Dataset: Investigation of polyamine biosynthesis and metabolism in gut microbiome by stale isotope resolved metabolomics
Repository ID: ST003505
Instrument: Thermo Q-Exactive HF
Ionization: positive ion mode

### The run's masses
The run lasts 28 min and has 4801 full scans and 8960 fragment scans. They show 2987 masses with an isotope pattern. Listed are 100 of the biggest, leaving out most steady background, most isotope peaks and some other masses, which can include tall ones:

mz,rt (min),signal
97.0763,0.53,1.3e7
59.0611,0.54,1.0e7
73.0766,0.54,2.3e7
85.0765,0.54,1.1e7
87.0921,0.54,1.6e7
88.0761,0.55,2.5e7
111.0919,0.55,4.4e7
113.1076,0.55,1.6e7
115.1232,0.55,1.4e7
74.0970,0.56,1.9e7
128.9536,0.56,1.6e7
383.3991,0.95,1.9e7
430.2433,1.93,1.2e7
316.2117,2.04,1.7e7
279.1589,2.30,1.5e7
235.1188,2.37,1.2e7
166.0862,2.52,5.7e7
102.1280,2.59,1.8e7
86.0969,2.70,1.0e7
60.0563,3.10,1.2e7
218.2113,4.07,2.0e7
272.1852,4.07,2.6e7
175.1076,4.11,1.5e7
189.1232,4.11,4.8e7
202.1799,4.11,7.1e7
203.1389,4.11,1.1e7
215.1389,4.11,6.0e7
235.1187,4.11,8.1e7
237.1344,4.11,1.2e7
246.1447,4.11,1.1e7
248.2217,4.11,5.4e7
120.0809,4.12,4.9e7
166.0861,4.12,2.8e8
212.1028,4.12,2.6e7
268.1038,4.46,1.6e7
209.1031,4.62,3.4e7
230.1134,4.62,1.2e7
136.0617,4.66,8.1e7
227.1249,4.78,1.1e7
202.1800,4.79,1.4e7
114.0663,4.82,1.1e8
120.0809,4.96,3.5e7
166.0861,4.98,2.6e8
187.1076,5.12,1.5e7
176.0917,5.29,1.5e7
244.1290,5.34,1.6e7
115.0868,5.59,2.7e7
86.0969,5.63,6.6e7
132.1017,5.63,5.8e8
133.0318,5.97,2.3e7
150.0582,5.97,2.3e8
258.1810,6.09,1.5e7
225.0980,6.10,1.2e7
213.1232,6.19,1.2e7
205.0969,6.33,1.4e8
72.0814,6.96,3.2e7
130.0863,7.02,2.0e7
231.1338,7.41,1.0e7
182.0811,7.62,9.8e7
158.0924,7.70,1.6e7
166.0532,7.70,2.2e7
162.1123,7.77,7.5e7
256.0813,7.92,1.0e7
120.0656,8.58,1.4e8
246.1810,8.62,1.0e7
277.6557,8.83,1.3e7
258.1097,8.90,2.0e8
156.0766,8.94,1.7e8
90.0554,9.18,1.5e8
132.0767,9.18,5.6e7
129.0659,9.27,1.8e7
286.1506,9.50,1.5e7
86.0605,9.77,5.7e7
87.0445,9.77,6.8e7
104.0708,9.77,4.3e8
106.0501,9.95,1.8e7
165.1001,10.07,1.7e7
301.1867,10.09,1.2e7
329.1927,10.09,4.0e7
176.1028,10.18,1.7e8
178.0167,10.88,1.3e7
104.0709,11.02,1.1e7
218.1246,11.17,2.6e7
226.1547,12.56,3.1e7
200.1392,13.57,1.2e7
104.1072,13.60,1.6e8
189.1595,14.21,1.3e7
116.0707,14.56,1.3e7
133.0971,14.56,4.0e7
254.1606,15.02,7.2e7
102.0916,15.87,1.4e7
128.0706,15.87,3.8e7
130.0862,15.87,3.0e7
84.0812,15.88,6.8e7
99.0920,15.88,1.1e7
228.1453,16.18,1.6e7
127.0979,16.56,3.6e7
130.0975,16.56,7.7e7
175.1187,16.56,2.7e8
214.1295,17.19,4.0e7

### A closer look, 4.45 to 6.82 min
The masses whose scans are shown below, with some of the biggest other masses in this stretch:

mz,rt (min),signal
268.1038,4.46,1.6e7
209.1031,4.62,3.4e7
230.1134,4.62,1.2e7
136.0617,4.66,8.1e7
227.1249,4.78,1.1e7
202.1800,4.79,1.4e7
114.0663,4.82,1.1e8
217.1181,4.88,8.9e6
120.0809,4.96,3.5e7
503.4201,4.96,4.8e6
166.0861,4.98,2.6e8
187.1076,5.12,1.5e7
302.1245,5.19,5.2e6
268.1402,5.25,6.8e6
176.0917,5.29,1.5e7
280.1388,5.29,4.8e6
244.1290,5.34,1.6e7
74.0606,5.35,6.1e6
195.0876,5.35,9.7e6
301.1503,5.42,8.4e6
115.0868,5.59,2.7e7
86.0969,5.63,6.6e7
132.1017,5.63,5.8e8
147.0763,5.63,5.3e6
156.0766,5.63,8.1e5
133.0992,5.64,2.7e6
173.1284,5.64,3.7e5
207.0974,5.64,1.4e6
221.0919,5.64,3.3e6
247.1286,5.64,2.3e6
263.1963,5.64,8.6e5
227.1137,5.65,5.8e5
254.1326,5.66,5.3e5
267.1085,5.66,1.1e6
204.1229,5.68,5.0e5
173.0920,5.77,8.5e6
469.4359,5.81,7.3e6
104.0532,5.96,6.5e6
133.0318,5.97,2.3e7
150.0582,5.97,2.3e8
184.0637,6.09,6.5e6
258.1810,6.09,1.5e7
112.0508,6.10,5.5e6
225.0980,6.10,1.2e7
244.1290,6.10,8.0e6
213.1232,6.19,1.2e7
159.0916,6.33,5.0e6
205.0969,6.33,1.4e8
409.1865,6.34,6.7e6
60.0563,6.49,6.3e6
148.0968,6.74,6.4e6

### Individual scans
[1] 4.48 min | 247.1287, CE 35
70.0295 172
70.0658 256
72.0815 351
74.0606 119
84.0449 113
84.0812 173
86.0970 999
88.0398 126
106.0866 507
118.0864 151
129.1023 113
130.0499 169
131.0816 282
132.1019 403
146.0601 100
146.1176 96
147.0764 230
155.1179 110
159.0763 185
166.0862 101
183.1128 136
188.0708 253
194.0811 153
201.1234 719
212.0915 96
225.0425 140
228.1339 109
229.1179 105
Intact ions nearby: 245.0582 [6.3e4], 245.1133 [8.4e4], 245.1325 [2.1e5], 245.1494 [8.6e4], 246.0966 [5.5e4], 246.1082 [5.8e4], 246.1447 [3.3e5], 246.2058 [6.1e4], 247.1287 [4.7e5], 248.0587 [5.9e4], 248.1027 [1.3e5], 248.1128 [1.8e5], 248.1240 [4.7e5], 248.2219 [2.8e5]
Ion C10H19N2O5+, likely [M+H]+ of C10H18N2O5; structure open.
Chance of each structure for C10H18N2O5 [M+H]+:
  Asp-Ile, CCC(C)C(NC(=O)C(N)CC(=O)O)C(=O)O: 0.14
  aspartylleucine, CC(C)CC(NC(=O)C(N)CC(=O)O)C(=O)O: 0.04
  not listed: 0.82
Annotated peaks:
  229.1179 C10H17N2O4+ (loss of H2O)
  212.0915 C10H14NO4+ (loss of H2O + NH3)
  201.1234 C9H17N2O3+ (loss of CH2O2)
  194.0811 C10H12NO3+ (loss of 2 H2O + NH3)
  183.1128 C9H15N2O2+ (loss of CH2O2 + H2O)
  166.0862 C9H12NO2+
  159.0763 C6H11N2O3+ (loss of C4H8O2)
  155.1179 C8H15N2O+ (loss of C2H4O4)
  147.0764 C5H11N2O3+
  146.1176 C7H16NO2+
  146.0601 C9H8NO+
  132.1019 C6H14NO2+
  131.0816 C5H11N2O2+
  130.0499 C5H8NO3+
  129.1023 C6H13N2O+
  118.0864 C5H12NO2+
  106.0866 C4H12NO2+
  88.0398 C3H6NO2+
  86.0970 C5H12N+
  84.0812 C5H10N+
  84.0449 C4H6NO+
  74.0606 C3H8NO+
  72.0815 C4H10N+
  70.0658 C4H8N+
  70.0295 C3H4NO+

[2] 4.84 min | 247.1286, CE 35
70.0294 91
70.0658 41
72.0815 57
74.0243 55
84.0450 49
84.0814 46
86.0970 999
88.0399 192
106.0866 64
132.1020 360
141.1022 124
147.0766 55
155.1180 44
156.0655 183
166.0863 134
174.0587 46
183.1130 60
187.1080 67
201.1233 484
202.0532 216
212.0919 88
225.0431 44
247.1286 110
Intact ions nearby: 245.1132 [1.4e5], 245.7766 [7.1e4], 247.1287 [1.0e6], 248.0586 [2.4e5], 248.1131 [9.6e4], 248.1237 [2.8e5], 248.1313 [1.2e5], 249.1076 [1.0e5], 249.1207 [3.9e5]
Ion C10H19N2O5+, likely [M+H]+ of C10H18N2O5; structure open. Likely class: Carboxylic acids and derivatives.
Chance of each structure for C10H18N2O5 [M+H]+:
  Asp-Ile, CCC(C)C(NC(=O)C(N)CC(=O)O)C(=O)O: 0.14
  aspartylleucine, CC(C)CC(NC(=O)C(N)CC(=O)O)C(=O)O: 0.04
  not listed: 0.82
Annotated peaks:
  247.1286 C10H19N2O5+ (precursor)
  212.0919 C10H14NO4+ (loss of H2O + NH3)
  201.1233 C9H17N2O3+ (loss of CH2O2)
  187.1080 C8H15N2O3+ (loss of C2H4O2)
  183.1130 C9H15N2O2+ (loss of CH2O2 + H2O)
  166.0863 C9H12NO2+
  156.0655 C7H10NO3+ (loss of C3H9NO2)
  155.1180 C8H15N2O+ (loss of C2H4O4)
  147.0766 C5H11N2O3+
  141.1022 C7H13N2O+
  132.1020 C6H14NO2+
  106.0866 C4H12NO2+
  88.0399 C3H6NO2+
  86.0970 C5H12N+
  84.0814 C5H10N+
  84.0450 C4H6NO+
  74.0243 C2H4NO2+
  72.0815 C4H10N+
  70.0658 C4H8N+
  70.0294 C3H4NO+

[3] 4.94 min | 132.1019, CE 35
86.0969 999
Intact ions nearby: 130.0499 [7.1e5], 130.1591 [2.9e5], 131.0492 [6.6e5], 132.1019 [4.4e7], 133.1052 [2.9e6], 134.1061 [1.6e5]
The ion is C6H14NO2+. Possibly formed in the source.
Annotated peaks:
  86.0969 C5H12N+ (loss of CH2O2)

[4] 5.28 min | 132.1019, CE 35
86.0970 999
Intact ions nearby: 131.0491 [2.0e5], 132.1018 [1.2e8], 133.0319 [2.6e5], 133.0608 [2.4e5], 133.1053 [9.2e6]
Tentatively Leucine, CC(C)CC(N)C(=O)O or a related isomer (C6H13NO2, [M+H]+). Likely class: Carboxylic acids and derivatives.
Annotated peaks:
  86.0970 C5H12N+ (loss of CH2O2)

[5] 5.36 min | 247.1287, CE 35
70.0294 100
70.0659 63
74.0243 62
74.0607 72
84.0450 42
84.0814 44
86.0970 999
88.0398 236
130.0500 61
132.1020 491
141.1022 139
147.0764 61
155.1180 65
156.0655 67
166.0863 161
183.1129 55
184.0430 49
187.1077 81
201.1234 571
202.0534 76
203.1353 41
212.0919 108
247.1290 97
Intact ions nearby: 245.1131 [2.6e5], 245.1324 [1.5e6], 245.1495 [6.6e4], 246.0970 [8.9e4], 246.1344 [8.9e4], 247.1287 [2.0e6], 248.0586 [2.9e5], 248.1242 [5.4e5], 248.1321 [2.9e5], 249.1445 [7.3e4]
The ion is C10H19N2O5+.
Annotated peaks:
  247.1290 C10H19N2O5+ (precursor)
  212.0919 C10H14NO4+ (loss of H2O + NH3)
  201.1234 C9H17N2O3+ (loss of CH2O2)
  187.1077 C8H15N2O3+ (loss of C2H4O2)
  183.1129 C9H15N2O2+ (loss of CH2O2 + H2O)
  166.0863 C9H12NO2+
  156.0655 C7H10NO3+ (loss of C3H9NO2)
  155.1180 C8H15N2O+ (loss of C2H4O4)
  147.0764 C5H11N2O3+
  141.1022 C7H13N2O+
  132.1020 C6H14NO2+
  130.0500 C5H8NO3+
  88.0398 C3H6NO2+
  86.0970 C5H12N+
  84.0814 C5H10N+
  84.0450 C4H6NO+
  74.0607 C3H8NO+
  74.0243 C2H4NO2+
  70.0659 C4H8N+
  70.0294 C3H4NO+

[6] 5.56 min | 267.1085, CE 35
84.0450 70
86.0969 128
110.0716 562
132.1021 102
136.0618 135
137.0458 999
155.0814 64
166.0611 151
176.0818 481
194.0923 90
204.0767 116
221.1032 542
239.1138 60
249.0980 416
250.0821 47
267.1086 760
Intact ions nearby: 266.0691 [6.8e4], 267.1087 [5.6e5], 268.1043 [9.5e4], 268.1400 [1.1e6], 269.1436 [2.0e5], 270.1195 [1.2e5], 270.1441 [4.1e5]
The ion is C11H15N4O4+. Likely class: Carboxylic acids and derivatives.
Chance of each structure for C11H14N4O4 [M+H]+:
  O=C1CCC(C(=O)NC(Cc2cnc[nH]2)C(=O)O)N1: 0.14
  O=C(O)CCC1NC(=O)C(Cc2cnc[nH]2)NC1=O (in silico): 0.06
  not listed: 0.80
Annotated peaks:
  267.1086 C11H15N4O4+ (precursor)
  250.0821 C11H12N3O4+ (loss of NH3)
  249.0980 C11H13N4O3+ (loss of H2O)
  239.1138 C10H15N4O3+ (loss of CO)
  221.1032 C10H13N4O2+ (loss of CH2O2)
  204.0767 C10H10N3O2+ (loss of CH5NO2)
  194.0923 C9H12N3O2+ (loss of C2H3NO2)
  176.0818 C9H10N3O+ (loss of C2H5NO3)
  166.0611 C7H8N3O2+
  155.0814 C7H11N2O2+
  137.0458 C5H5N4O+
  110.0716 C5H8N3+
  86.0969 C5H12N+
  84.0450 C4H6NO+

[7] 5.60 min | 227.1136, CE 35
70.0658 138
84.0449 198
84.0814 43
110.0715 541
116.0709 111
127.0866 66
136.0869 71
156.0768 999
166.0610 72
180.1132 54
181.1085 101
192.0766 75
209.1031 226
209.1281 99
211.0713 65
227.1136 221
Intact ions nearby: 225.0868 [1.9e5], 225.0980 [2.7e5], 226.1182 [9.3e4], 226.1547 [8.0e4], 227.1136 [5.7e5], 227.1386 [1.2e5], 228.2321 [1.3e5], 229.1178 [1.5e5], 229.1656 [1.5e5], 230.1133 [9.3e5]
Tentatively Alanylhistidine, CC(N)C(=O)NC(Cc1cnc[nH]1)C(=O)O or a related isomer (C9H14N4O3, [M+H]+).
Annotated peaks:
  227.1136 C9H15N4O3+ (precursor)
  209.1031 C9H13N4O2+ (loss of H2O)
  192.0766 C9H10N3O2+ (loss of H2O + NH3)
  181.1085 C8H13N4O+ (loss of CH2O2)
  166.0610 C7H8N3O2+ (loss of C2H7NO)
  156.0768 C6H10N3O2+ (loss of C3H5NO)
  136.0869 C7H10N3+ (loss of C2H5NO3)
  127.0866 C6H11N2O+
  116.0709 C5H10NO2+
  110.0715 C5H8N3+
  84.0814 C5H10N+
  84.0449 C4H6NO+
  70.0658 C4H8N+

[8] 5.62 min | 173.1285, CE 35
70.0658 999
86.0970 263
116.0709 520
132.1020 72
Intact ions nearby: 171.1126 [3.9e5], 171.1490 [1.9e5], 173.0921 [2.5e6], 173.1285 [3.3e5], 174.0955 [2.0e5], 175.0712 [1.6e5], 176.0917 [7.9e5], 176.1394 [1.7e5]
The ion is C8H17N2O2+.
Annotated peaks:
  132.1020 C6H14NO2+ (loss of C2H3N)
  116.0709 C5H10NO2+ (loss of C3H7N)
  86.0970 C5H12N+ (loss of C3H5NO2)
  70.0658 C4H8N+

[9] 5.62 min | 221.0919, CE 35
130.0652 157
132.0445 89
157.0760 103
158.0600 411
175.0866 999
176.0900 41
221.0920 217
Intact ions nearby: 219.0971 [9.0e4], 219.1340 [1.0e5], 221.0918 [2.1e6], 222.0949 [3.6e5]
[M+H]+ of C11H12N2O3; best candidate, uncertain: Oxindolylalanine, NC(CC1C(=O)Nc2ccccc21)C(=O)O. Likely class: Indoles and derivatives.
Chance of each structure for C11H12N2O3 [M+H]+:
  Oxindolylalanine, NC(CC1C(=O)Nc2ccccc21)C(=O)O: 0.64
  O=C(O)C1CC2c3ccccc3NOC2N1: 0.04
  2-(3-amino-2-oxo-3,4-dihydro-1H-quinolin-4-yl)acetic acid, NC1C(=O)Nc2ccccc2C1CC(=O)O: 0.04
  O=C(O)C1CC2(O)c3ccccc3NC2N1: 0.03
  not listed: 0.25
Annotated peaks:
  221.0920 C11H13N2O3+ (precursor)
  175.0866 C10H11N2O+ (loss of CH2O2)
  158.0600 C10H8NO+ (loss of CH5NO2)
  157.0760 C10H9N2+ (loss of CH2O2 + H2O)
  132.0445 C8H6NO+ (loss of C3H7NO2)
  130.0652 C9H8N+ (loss of C2H5NO3)

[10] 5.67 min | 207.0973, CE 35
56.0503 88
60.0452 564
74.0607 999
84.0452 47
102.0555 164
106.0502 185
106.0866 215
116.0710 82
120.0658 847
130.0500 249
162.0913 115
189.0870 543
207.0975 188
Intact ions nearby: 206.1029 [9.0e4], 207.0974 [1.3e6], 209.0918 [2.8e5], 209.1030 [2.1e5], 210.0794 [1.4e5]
Likely Serinylthreonine, CC(O)C(NC(=O)C(N)CO)C(=O)O or a close isomer (C7H14N2O5, [M+H]+).
Annotated peaks:
  207.0975 C7H15N2O5+ (precursor)
  189.0870 C7H13N2O4+ (loss of H2O)
  130.0500 C5H8NO3+ (loss of C2H7NO2)
  120.0658 C4H10NO3+ (loss of C3H5NO2)
  116.0710 C5H10NO2+ (loss of C2H5NO3)
  106.0866 C4H12NO2+
  106.0502 C3H8NO3+
  102.0555 C4H8NO2+
  84.0452 C4H6NO+
  74.0607 C3H8NO+
  60.0452 C2H6NO+
  56.0503 C3H6N+

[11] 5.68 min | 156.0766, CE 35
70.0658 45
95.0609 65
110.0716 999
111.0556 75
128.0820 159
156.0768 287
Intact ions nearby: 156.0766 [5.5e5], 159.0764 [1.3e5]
The ion is C6H10N3O2+.
Annotated peaks:
  156.0768 C6H10N3O2+ (precursor)
  128.0820 C5H10N3O+ (loss of CO)
  111.0556 C5H7N2O+ (loss of CH3NO)
  110.0716 C5H8N3+ (loss of CH2O2)
  95.0609 C5H7N2+ (loss of CH3NO2)
  70.0658 C4H8N+ (loss of C2H2N2O2)

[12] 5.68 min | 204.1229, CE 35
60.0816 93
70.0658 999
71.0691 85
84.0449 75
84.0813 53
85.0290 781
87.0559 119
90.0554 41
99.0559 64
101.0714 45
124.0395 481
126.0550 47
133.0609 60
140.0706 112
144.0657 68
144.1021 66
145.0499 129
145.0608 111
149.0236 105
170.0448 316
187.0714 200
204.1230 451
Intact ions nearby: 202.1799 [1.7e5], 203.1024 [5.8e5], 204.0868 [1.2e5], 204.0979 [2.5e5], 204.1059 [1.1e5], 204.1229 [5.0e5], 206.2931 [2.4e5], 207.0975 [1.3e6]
The ion is C9H18NO4+.
Annotated peaks:
  204.1230 C9H18NO4+ (precursor)
  145.0499 C6H9O4+ (loss of C3H9N)
  144.1021 C7H14NO2+ (loss of C2H4O2)
  144.0657 C6H10NO3+ (loss of C3H8O)
  140.0706 C7H10NO2+
  126.0550 C6H8NO2+
  124.0395 C6H6NO2+
  90.0554 C3H8NO2+
  85.0290 C4H5O2+
  84.0813 C5H10N+
  84.0449 C4H6NO+
  70.0658 C4H8N+
  60.0816 C3H10N+

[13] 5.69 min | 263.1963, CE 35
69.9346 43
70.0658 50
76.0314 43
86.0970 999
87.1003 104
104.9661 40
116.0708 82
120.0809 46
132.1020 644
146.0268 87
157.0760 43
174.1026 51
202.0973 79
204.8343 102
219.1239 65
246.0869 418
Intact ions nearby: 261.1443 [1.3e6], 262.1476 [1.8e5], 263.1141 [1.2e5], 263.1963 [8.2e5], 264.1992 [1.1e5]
This mass peaks at the same time as that of scan 4, and the two masses fit one molecule, C6H13NO2, as [M+H]+ there and [2M+H]+ here. That would make the ion C12H27N2O4+.
Annotated peaks:
  132.1020 C6H14NO2+
  120.0809 C8H10N+
  116.0708 C5H10NO2+
  86.0970 C5H12N+
  70.0658 C4H8N+

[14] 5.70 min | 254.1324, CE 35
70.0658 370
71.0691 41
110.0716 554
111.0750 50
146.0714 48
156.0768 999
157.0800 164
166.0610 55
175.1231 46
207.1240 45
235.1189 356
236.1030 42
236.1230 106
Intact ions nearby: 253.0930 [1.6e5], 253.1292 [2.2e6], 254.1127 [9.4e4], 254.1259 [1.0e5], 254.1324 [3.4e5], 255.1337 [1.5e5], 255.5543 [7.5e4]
Ion C11H17N4O3+, likely [M+H]+ of C11H16N4O3; structure open. What was isolated is the M+1 isotope of that ion.

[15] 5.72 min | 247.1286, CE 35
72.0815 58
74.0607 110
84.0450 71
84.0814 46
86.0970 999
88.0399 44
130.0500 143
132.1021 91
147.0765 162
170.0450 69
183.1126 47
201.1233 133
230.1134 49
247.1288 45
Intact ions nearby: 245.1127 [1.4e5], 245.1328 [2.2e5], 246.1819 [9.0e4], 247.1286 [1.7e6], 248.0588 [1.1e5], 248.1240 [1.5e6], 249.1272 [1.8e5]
Level 3: related to the [M+H]+ ion of gamma-Glutamyl-2-aminobutyric acid, CCC(NC(=O)CCC(N)C(=O)O)C(=O)O, with +CH2 (+14.0157 Da). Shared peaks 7, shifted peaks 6. That gives C10H18N2O5 ([M+H]+). Treat the relationship as a lead only.
Annotated peaks:
  247.1288 C10H19N2O5+ (precursor)
  201.1233 C9H17N2O3+ (loss of CH2O2)
  132.1021 C6H14NO2+
  130.0500 C5H8NO3+
  88.0399 C3H6NO2+
  86.0970 C5H12N+
  84.0814 C5H10N+
  84.0450 C4H6NO+
  74.0607 C3H8NO+
  72.0815 C4H10N+

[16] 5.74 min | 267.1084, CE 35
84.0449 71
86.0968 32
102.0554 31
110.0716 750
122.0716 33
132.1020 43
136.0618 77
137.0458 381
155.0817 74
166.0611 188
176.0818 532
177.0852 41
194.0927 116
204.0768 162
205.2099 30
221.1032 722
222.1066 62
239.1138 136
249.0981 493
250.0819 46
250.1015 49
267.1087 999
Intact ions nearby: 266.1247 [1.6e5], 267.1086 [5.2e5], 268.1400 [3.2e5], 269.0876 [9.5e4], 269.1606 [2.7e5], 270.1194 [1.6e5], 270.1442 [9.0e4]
The ion is C11H15N4O4+.
Chance of each structure for C11H14N4O4 [M+H]+:
  O=C1CCC(C(=O)NC(Cc2cnc[nH]2)C(=O)O)N1: 0.14
  O=C(O)CCC1NC(=O)C(Cc2cnc[nH]2)NC1=O (in silico): 0.06
  not listed: 0.80
Annotated peaks:
  267.1087 C11H15N4O4+ (precursor)
  250.0819 C11H12N3O4+ (loss of NH3)
  249.0981 C11H13N4O3+ (loss of H2O)
  239.1138 C10H15N4O3+ (loss of CO)
  221.1032 C10H13N4O2+ (loss of CH2O2)
  204.0768 C10H10N3O2+ (loss of CH5NO2)
  194.0927 C9H12N3O2+ (loss of C2H3NO2)
  176.0818 C9H10N3O+ (loss of C2H5NO3)
  166.0611 C7H8N3O2+
  155.0817 C7H11N2O2+
  137.0458 C5H5N4O+
  122.0716 C6H8N3+
  110.0716 C5H8N3+
  102.0554 C4H8NO2+
  86.0968 C5H12N+
  84.0449 C4H6NO+

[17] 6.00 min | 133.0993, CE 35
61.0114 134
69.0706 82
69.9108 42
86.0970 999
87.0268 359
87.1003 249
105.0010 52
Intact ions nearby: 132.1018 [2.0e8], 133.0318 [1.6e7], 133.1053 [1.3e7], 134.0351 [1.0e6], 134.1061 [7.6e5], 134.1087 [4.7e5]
Small ions: 86.0970 C5H12N+, 69.0706 C5H9+. The spectrum may be mixed.

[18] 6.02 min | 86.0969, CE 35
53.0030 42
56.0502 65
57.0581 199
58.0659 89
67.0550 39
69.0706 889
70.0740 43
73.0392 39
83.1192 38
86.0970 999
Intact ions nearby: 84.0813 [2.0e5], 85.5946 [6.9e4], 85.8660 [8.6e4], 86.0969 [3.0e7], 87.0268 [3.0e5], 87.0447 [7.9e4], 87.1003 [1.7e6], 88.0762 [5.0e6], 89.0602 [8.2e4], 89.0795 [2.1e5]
This mass peaks at the same time as that of scan 4, which has this ion among its fragments, so it may be a piece formed before the scan. Going by this scan only: Losses from the precursor: NH3 to 69.0706, C2H4 to 58.0659. Small ions: 69.0706 C5H9+.

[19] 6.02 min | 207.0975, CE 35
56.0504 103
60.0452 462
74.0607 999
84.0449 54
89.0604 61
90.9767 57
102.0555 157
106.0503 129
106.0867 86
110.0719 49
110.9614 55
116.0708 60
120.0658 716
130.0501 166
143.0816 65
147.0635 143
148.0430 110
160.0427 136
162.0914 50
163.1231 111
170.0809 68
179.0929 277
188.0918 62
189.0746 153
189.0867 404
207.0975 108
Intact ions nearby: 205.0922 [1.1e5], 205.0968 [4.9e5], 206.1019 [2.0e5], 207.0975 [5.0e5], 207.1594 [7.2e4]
Tentatively Serinylthreonine, CC(O)C(NC(=O)C(N)CO)C(=O)O or a related isomer (C7H14N2O5, [M+H]+).
Annotated peaks:
  207.0975 C7H15N2O5+ (precursor)
  189.0867 C7H13N2O4+ (loss of H2O)
  143.0816 C6H11N2O2+ (loss of CH2O2 + H2O)
  130.0501 C5H8NO3+ (loss of C2H7NO2)
  120.0658 C4H10NO3+ (loss of C3H5NO2)
  116.0708 C5H10NO2+ (loss of C2H5NO3)
  106.0867 C4H12NO2+
  106.0503 C3H8NO3+
  102.0555 C4H8NO2+
  89.0604 C4H9O2+
  84.0449 C4H6NO+
  74.0607 C3H8NO+
  60.0452 C2H6NO+
  56.0504 C3H6N+

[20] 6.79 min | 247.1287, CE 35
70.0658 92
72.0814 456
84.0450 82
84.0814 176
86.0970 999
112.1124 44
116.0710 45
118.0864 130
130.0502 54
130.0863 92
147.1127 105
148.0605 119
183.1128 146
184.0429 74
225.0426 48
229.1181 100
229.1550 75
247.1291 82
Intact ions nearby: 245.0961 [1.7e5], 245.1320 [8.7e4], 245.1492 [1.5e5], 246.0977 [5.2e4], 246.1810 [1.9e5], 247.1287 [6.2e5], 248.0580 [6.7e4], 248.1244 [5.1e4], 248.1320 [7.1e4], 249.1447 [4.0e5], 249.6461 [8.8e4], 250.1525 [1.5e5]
Ion C10H19N2O5+, likely [M+H]+ of C10H18N2O5; structure open.
Chance of each structure for C10H18N2O5 [M+H]+:
  Ile-Asp, CCC(C)C(N)C(=O)NC(CC(=O)O)C(=O)O: 0.13
  Leu-Asp, CC(C)CC(N)C(=O)NC(CC(=O)O)C(=O)O: 0.11
  Asp-Ile, CCC(C)C(NC(=O)C(N)CC(=O)O)C(=O)O: 0.07
  not listed: 0.69
Annotated peaks:
  247.1291 C10H19N2O5+ (precursor)
  229.1181 C10H17N2O4+ (loss of H2O)
  183.1128 C9H15N2O2+ (loss of CH2O2 + H2O)
  148.0605 C5H10NO4+ (loss of C5H9NO)
  147.1127 C6H15N2O2+
  130.0863 C6H12NO2+
  130.0502 C5H8NO3+
  118.0864 C5H12NO2+
  116.0710 C5H10NO2+
  112.1124 C7H14N+
  86.0970 C5H12N+
  84.0814 C5H10N+
  84.0450 C4H6NO+
  72.0814 C4H10N+
  70.0658 C4H8N+

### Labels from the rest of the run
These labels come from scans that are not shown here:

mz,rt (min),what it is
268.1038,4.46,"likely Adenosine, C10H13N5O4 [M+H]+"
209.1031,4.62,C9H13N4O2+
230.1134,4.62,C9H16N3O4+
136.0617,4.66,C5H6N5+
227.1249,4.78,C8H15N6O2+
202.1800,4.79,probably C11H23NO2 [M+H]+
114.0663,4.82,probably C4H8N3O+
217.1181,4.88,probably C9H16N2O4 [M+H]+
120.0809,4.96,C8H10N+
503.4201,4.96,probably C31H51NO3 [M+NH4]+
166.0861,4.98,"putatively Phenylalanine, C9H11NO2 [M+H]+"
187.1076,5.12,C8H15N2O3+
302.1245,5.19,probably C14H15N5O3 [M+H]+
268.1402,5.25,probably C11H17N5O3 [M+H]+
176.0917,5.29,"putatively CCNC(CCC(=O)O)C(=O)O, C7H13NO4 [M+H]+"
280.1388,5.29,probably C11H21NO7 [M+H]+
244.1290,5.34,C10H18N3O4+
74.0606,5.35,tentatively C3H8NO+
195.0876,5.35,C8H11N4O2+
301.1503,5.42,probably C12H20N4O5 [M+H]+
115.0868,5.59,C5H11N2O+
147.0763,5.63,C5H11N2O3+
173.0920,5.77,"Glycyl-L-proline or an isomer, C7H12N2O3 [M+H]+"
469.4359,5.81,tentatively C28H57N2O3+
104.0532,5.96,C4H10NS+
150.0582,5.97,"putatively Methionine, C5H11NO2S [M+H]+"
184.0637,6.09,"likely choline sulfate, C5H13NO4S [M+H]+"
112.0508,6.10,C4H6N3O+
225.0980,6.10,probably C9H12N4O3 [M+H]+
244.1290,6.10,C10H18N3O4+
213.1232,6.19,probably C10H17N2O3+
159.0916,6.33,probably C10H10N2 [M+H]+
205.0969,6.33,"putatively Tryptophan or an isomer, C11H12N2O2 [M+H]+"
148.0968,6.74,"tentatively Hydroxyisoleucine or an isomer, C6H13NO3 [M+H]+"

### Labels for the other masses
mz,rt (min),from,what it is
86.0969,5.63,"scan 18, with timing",probably an in-source fragment of the molecule that gives 132.1017 (tentatively Leucine or an isomer)
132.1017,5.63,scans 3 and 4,"tentatively Leucine or an isomer, C6H13NO2 [M+H]+"
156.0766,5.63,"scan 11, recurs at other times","C6H10N3O2+ (perhaps background, or a peak's tail)"
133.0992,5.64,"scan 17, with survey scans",probably an isotope peak of 132.1017
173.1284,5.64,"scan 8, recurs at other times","C8H17N2O2+ (perhaps background, or a peak's tail)"
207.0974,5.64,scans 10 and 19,"likely Serinylthreonine or an isomer, C7H14N2O5 [M+H]+"
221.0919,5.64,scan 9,"tentatively Oxindolylalanine, C11H12N2O3 [M+H]+"
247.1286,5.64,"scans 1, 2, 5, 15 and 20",probably C10H18N2O5 [M+H]+
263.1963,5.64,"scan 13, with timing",probably [2M+H]+ of the molecule that gives 132.1017 (tentatively Leucine or an isomer)
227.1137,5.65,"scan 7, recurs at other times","tentatively Alanylhistidine or an isomer, C9H14N4O3 [M+H]+ (perhaps background, or a peak's tail)"
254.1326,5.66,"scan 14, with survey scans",probably an isotope peak of 253.1292
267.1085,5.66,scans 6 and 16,C11H15N4O4+
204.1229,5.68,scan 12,C9H18NO4+
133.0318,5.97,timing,probably [M+H-NH3]+ of the molecule that gives 150.0582 (putatively Methionine)
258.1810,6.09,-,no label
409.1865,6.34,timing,probably [2M+H]+ of the molecule that gives 205.0969 (putatively Tryptophan or an isomer)
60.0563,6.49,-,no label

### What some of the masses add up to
- At 5.63 min, 3 masses probably come from one molecule, tentatively Leucine or an isomer (C6H13NO2): 132.1017 [M+H]+, 263.1963 [2M+H]+ and 86.0969 fragment.
- At 5.97 min, 2 masses probably come from one molecule, putatively Methionine (C5H11NO2S): 150.0582 [M+H]+ and 133.0318 [M+H-NH3]+.
- At 6.33 min, 2 masses probably come from one molecule, putatively Tryptophan or an isomer (C11H12N2O2): 205.0969 [M+H]+ and 409.1865 [2M+H]+.